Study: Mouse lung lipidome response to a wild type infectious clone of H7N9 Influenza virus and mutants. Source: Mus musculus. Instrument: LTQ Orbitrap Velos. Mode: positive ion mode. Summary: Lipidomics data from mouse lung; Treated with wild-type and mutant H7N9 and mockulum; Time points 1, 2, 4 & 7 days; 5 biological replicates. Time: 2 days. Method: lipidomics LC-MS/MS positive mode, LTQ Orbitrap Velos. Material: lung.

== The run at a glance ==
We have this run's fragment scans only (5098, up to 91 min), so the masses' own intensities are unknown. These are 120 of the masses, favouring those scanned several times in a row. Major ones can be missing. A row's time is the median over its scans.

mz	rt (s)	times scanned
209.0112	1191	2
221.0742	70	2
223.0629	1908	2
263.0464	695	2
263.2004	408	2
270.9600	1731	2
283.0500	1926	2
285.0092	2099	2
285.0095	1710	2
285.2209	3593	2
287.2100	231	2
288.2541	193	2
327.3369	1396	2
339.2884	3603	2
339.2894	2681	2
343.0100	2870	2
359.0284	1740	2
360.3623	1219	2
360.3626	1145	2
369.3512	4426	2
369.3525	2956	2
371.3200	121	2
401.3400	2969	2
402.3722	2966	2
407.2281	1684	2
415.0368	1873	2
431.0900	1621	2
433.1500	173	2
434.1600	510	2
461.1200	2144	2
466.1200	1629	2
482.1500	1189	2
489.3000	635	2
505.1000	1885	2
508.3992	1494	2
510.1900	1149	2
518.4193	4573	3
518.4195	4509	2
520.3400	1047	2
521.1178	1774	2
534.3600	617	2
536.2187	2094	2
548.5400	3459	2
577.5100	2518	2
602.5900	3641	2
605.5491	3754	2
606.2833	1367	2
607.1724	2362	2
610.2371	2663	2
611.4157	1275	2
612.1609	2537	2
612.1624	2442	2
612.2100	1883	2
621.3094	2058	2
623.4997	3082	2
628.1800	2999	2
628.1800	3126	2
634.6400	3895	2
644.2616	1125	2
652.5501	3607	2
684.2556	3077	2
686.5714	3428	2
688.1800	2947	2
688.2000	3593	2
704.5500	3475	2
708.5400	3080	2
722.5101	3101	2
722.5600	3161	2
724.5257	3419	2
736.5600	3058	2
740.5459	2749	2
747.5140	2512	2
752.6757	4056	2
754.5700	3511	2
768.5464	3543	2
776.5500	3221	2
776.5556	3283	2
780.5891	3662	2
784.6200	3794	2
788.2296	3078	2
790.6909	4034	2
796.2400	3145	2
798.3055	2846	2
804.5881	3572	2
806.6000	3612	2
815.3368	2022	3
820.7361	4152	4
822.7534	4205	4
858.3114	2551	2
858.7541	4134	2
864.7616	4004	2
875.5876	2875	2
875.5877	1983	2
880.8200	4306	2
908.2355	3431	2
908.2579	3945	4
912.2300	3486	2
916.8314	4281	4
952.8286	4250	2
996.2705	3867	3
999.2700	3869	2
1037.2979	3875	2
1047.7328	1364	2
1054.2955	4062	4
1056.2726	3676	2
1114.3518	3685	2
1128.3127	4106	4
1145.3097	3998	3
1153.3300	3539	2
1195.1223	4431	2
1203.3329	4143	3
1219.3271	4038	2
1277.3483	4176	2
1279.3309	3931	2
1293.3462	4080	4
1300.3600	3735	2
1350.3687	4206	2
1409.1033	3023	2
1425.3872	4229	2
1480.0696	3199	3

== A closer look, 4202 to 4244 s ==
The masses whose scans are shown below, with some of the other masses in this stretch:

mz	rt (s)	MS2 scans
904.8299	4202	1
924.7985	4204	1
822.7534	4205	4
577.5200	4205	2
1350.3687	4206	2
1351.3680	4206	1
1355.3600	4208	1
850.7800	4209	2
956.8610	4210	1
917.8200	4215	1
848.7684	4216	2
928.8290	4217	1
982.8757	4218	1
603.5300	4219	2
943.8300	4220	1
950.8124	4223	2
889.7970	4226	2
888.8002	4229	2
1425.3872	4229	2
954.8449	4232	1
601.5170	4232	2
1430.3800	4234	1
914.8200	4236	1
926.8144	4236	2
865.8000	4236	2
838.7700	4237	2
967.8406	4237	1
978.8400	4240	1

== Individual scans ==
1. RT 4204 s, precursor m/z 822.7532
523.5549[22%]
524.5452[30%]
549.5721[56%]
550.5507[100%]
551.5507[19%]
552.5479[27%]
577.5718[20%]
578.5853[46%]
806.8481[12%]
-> Tentative composition C51H100NO6+. A better scan would help confirm this.

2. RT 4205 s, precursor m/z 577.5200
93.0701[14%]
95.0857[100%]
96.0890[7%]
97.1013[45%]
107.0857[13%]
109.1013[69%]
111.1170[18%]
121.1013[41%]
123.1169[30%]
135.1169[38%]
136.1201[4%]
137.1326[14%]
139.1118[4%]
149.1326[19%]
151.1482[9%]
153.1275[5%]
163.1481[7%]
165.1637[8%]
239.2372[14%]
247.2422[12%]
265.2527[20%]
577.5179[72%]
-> The ion is C37H69O4+. Likely class: Glycerolipids.
Fragment ions:
- m/z 93.0701 C7H9+
- m/z 95.0857 C7H11+
- m/z 97.1013 C7H13+
- m/z 107.0857 C8H11+
- m/z 109.1013 C8H13+
- m/z 111.1170 C8H15+
- m/z 121.1013 C9H13+
- m/z 123.1169 C9H15+
- m/z 135.1169 C10H15+
- m/z 137.1326 C10H17+
- m/z 139.1118 C9H15O+
- m/z 149.1326 C11H17+
- m/z 151.1482 C11H19+
- m/z 153.1275 C10H17O+
- m/z 163.1481 C12H19+
- m/z 165.1637 C12H21+
- m/z 239.2372 C16H31O+
- m/z 247.2422 C18H31+
- m/z 265.2527 C18H33O+
- m/z 577.5179 C37H69O4+ (precursor)

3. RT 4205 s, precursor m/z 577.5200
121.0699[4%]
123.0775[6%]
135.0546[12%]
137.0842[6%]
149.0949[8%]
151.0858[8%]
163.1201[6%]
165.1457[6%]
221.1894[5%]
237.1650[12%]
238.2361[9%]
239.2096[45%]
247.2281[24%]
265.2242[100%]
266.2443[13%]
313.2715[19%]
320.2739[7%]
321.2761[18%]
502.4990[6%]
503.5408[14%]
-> The ion is C37H69O4+. A better scan would help confirm this.

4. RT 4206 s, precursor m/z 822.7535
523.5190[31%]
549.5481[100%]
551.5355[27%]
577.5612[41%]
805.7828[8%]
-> Tentative composition C51H100NO6+.

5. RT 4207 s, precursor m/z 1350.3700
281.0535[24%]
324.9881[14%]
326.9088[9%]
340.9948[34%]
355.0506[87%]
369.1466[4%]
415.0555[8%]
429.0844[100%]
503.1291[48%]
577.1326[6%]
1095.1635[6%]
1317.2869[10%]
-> Likely siloxane background ion. A better scan would help confirm this.

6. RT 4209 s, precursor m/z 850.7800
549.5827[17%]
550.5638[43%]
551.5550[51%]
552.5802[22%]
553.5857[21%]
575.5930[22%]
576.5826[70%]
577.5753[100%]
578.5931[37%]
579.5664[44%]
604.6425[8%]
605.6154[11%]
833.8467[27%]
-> Tentative composition C53H102NO6+. What was isolated is the M+2 isotope of that ion.

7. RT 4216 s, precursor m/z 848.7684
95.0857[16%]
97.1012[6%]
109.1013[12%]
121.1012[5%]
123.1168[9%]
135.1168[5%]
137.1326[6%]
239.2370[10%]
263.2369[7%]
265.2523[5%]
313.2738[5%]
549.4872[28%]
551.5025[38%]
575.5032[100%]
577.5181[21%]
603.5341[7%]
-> [M+NH4]+ of TG 50:2, C53H98O6 (rule-based lipid annotation).
Fragment ions:
- m/z 95.0857 C7H11+
- m/z 97.1012 C7H13+
- m/z 109.1013 C8H13+
- m/z 121.1012 C9H13+
- m/z 123.1168 C9H15+
- m/z 135.1168 C10H15+
- m/z 137.1326 C10H17+
- m/z 239.2370 C16H31O+
- m/z 263.2369 C18H31O+
- m/z 265.2523 C18H33O+
- m/z 313.2738 C19H37O3+
- m/z 549.4872 C35H65O4+
- m/z 551.5025 C35H67O4+
- m/z 575.5032 C37H67O4+
- m/z 577.5181 C37H69O4+
- m/z 603.5341 C39H71O4+

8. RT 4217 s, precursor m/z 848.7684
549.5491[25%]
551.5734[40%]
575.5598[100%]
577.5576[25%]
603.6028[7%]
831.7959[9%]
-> Tentative composition C53H102NO6+.

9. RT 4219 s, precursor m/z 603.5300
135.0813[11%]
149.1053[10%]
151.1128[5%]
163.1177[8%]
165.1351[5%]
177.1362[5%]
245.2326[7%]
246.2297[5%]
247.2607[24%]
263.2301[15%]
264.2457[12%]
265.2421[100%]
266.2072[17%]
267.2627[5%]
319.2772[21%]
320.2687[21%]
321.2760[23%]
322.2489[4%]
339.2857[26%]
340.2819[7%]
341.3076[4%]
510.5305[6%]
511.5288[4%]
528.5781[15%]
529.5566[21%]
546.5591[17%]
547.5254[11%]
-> The ion is C39H71O4+. A better scan would help confirm this.

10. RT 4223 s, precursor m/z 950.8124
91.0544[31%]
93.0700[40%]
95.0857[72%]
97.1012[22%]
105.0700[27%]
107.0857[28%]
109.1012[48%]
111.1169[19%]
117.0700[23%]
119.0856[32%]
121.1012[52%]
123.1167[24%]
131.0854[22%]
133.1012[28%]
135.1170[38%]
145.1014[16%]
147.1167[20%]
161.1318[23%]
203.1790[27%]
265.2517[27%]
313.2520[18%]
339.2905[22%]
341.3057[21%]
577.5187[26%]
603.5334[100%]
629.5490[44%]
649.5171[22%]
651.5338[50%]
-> Lipid: TG 58:7 (C61H104O6, [M+NH4]+).
Fragment ions:
- m/z 91.0544 C7H7+
- m/z 93.0700 C7H9+
- m/z 95.0857 C7H11+
- m/z 97.1012 C7H13+
- m/z 105.0700 C8H9+
- m/z 107.0857 C8H11+
- m/z 109.1012 C8H13+
- m/z 111.1169 C8H15+
- m/z 117.0700 C9H9+
- m/z 119.0856 C9H11+
- m/z 121.1012 C9H13+
- m/z 123.1167 C9H15+
- m/z 131.0854 C10H11+
- m/z 133.1012 C10H13+
- m/z 135.1170 C10H15+
- m/z 145.1014 C11H13+
- m/z 147.1167 C11H15+
- m/z 161.1318 C12H17+
- m/z 203.1790 C15H23+
- m/z 265.2517 C18H33O+
- m/z 313.2520 C22H33O+
- m/z 339.2905 C21H39O3+
- m/z 341.3057 C21H41O3+
- m/z 577.5187 C37H69O4+
- m/z 603.5334 C39H71O4+
- m/z 629.5490 C41H73O4+
- m/z 649.5171 C43H69O4+
- m/z 651.5338 C43H71O4+

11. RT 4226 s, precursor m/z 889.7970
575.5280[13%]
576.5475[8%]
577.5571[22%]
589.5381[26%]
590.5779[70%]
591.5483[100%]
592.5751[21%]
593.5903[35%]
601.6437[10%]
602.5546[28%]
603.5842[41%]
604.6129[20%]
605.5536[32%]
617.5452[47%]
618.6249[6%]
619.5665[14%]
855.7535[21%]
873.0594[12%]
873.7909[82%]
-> Tentative composition C55H105N2O6+. Another ion of the same compound would help confirm this.
Fragment ions:
- m/z 575.5280 C37H69NO3+•
- m/z 577.5571 C38H73O3+
- m/z 589.5381 C35H73O6+
- m/z 591.5483 C37H71N2O3+
- m/z 593.5903 C42H75N+•
- m/z 603.5842 C39H75N2O2+
- m/z 605.5536 C39H73O4+
- m/z 617.5452 C35H73N2O6+
- m/z 619.5665 C40H75O4+
- m/z 855.7535 C54H99N2O5+

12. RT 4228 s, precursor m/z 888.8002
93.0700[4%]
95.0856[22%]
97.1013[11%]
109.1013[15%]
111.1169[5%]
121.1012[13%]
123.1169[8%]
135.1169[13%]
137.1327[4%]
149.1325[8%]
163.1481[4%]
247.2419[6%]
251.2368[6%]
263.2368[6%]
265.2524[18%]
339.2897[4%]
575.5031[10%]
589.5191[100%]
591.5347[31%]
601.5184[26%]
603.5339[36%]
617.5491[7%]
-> [M+NH4]+ of TG 53:3, C56H102O6 (rule-based lipid annotation).
Fragment ions:
- m/z 93.0700 C7H9+
- m/z 95.0856 C7H11+
- m/z 97.1013 C7H13+
- m/z 109.1013 C8H13+
- m/z 111.1169 C8H15+
- m/z 121.1012 C9H13+
- m/z 123.1169 C9H15+
- m/z 135.1169 C10H15+
- m/z 137.1327 C10H17+
- m/z 149.1325 C11H17+
- m/z 163.1481 C12H19+
- m/z 247.2419 C18H31+
- m/z 251.2368 C17H31O+
- m/z 263.2368 C18H31O+
- m/z 265.2524 C18H33O+
- m/z 339.2897 C21H39O3+
- m/z 575.5031 C37H67O4+
- m/z 589.5191 C38H69O4+
- m/z 591.5347 C38H71O4+
- m/z 601.5184 C39H69O4+
- m/z 603.5339 C39H71O4+
- m/z 617.5491 C40H73O4+

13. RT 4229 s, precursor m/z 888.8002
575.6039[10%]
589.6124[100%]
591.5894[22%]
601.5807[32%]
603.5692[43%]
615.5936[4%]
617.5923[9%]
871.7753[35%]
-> Tentative composition C56H106NO6+.

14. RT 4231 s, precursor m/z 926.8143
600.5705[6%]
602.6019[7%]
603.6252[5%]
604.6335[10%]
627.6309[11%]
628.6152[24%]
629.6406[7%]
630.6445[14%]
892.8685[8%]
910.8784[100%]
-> Tentative composition C59H108NO6+. Much of the strong signal is not assigned to this ion.

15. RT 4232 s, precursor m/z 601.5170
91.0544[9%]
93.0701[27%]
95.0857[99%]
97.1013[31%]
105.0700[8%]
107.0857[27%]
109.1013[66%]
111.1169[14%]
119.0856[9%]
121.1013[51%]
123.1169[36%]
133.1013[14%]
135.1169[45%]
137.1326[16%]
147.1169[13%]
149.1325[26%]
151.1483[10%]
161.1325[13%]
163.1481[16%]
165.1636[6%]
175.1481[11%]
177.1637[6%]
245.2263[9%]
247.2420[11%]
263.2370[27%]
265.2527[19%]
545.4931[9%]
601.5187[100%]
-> Ion C39H69O4+, likely [M+H-H2O]+ of C39H70O5; structure open.
Fragment ions:
- m/z 91.0544 C7H7+
- m/z 93.0701 C7H9+
- m/z 95.0857 C7H11+
- m/z 97.1013 C7H13+
- m/z 105.0700 C8H9+
- m/z 107.0857 C8H11+
- m/z 109.1013 C8H13+
- m/z 111.1169 C8H15+
- m/z 119.0856 C9H11+
- m/z 121.1013 C9H13+
- m/z 123.1169 C9H15+
- m/z 133.1013 C10H13+
- m/z 135.1169 C10H15+
- m/z 137.1326 C10H17+
- m/z 147.1169 C11H15+
- m/z 149.1325 C11H17+
- m/z 151.1483 C11H19+
- m/z 161.1325 C12H17+
- m/z 163.1481 C12H19+
- m/z 165.1636 C12H21+
- m/z 175.1481 C13H19+
- m/z 177.1637 C13H21+
- m/z 245.2263 C18H29+
- m/z 247.2420 C18H31+
- m/z 263.2370 C18H31O+
- m/z 265.2527 C18H33O+
- m/z 545.4931 C36H65O3+ loss of C3H4O
- m/z 601.5187 C39H69O4+ (precursor)

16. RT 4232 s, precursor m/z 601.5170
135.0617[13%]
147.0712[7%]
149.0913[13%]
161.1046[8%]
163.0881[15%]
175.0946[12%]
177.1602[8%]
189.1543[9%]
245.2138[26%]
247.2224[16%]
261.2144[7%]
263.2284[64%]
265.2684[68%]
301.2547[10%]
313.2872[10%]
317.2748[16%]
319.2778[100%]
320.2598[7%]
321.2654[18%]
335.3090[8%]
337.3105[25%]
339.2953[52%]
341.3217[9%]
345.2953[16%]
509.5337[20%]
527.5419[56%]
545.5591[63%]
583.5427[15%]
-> Tentative composition C39H69O4+. A better scan would help confirm this. Much of the strong signal is not assigned to this ion.

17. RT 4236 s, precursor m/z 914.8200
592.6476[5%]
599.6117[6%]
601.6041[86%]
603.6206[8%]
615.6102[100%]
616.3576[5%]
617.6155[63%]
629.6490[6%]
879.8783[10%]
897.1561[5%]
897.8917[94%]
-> Tentative composition C58H108NO6+.

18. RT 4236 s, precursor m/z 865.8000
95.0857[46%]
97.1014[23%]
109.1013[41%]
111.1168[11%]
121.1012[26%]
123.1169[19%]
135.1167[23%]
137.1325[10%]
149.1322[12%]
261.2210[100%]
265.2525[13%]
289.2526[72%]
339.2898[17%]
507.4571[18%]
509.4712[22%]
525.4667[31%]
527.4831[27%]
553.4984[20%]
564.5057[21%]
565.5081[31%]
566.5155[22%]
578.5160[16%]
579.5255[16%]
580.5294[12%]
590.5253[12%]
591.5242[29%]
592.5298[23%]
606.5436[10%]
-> By mass alone: 149.1322 C11H17+, 137.1325 C10H17+, 135.1167 C10H15+, 123.1169 C9H15+, 121.1012 C9H13+, 111.1168 C8H15+, 109.1013 C8H13+, 97.1014 C7H13+, 95.0857 C7H11+. Formula: undetermined. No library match. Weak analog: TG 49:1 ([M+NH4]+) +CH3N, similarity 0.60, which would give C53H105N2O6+.

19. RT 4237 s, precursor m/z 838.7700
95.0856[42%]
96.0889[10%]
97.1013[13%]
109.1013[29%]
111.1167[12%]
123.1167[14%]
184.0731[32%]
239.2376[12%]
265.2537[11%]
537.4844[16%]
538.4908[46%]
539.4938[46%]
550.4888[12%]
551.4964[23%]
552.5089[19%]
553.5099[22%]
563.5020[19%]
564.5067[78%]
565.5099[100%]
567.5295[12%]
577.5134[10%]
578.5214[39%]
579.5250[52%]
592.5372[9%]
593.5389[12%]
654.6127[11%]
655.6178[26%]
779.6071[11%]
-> By mass alone: 123.1167 C9H15+, 111.1167 C8H15+, 109.1013 C8H13+, 97.1013 C7H13+, 95.0856 C7H11+. Formula: undetermined. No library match.

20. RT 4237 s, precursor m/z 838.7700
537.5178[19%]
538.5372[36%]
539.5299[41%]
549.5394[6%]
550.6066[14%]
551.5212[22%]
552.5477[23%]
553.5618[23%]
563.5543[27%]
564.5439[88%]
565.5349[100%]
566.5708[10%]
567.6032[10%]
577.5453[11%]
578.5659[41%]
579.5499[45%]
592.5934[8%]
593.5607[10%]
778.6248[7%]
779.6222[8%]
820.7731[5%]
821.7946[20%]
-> Tentative composition C52H102NO6+. What was isolated is the M+2 isotope of that ion.

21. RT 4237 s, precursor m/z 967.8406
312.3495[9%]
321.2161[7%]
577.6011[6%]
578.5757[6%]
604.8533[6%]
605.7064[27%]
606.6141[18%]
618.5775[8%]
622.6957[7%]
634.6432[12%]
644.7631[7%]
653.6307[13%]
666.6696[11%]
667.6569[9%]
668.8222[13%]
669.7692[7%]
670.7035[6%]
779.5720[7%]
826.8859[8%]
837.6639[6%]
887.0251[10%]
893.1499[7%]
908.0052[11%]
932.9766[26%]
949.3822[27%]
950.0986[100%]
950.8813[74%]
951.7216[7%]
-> Tentative composition C61H111N2O6+. Another ion of the same compound would help confirm this.

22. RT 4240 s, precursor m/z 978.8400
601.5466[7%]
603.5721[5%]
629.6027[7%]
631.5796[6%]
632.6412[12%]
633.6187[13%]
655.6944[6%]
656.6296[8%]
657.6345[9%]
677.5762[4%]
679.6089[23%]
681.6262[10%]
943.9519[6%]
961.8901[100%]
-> Tentative composition C63H110NO6+. What was isolated is the M+2 isotope of that ion.

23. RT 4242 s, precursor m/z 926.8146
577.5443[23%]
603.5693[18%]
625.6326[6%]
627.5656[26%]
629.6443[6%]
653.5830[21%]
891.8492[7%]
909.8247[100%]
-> The ion is C59H108NO6+. A better scan would help confirm this. Much of the strong signal is not assigned to this ion.

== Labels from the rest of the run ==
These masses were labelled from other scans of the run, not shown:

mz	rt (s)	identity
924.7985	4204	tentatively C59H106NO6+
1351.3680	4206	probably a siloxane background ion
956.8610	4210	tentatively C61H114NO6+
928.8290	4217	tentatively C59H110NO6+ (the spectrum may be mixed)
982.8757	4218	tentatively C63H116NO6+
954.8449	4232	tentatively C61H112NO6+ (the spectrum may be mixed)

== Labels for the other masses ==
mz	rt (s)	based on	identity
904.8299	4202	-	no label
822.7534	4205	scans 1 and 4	tentatively C51H100NO6+
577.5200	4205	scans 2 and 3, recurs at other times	C37H69O4+ (perhaps background, or a peak's tail)
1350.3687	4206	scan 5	probably a siloxane background ion
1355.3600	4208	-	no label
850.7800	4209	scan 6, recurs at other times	perhaps an isotope peak of C53H102NO6+ (perhaps background, or a peak's tail)
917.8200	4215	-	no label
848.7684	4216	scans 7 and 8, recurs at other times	TG 50:2, C53H98O6 [M+NH4]+ (perhaps background, or a peak's tail)
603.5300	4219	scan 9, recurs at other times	probably C39H71O4+ (perhaps background, or a peak's tail)
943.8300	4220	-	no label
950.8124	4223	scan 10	TG 58:7, C61H104O6 [M+NH4]+
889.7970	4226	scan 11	tentatively C55H105N2O6+
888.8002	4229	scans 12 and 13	TG 53:3, C56H102O6 [M+NH4]+
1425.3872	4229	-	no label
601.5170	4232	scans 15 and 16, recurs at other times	probably C39H70O5 [M+H-H2O]+ (perhaps background, or a peak's tail)
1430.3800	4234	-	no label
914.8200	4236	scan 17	tentatively C58H108NO6+
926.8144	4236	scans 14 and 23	tentatively C59H108NO6+ (the spectrum may be mixed)
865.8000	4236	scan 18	no label
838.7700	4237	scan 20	perhaps an isotope peak of C52H102NO6+
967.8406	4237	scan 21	tentatively C61H111N2O6+
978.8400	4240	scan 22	perhaps an isotope peak of C63H110NO6+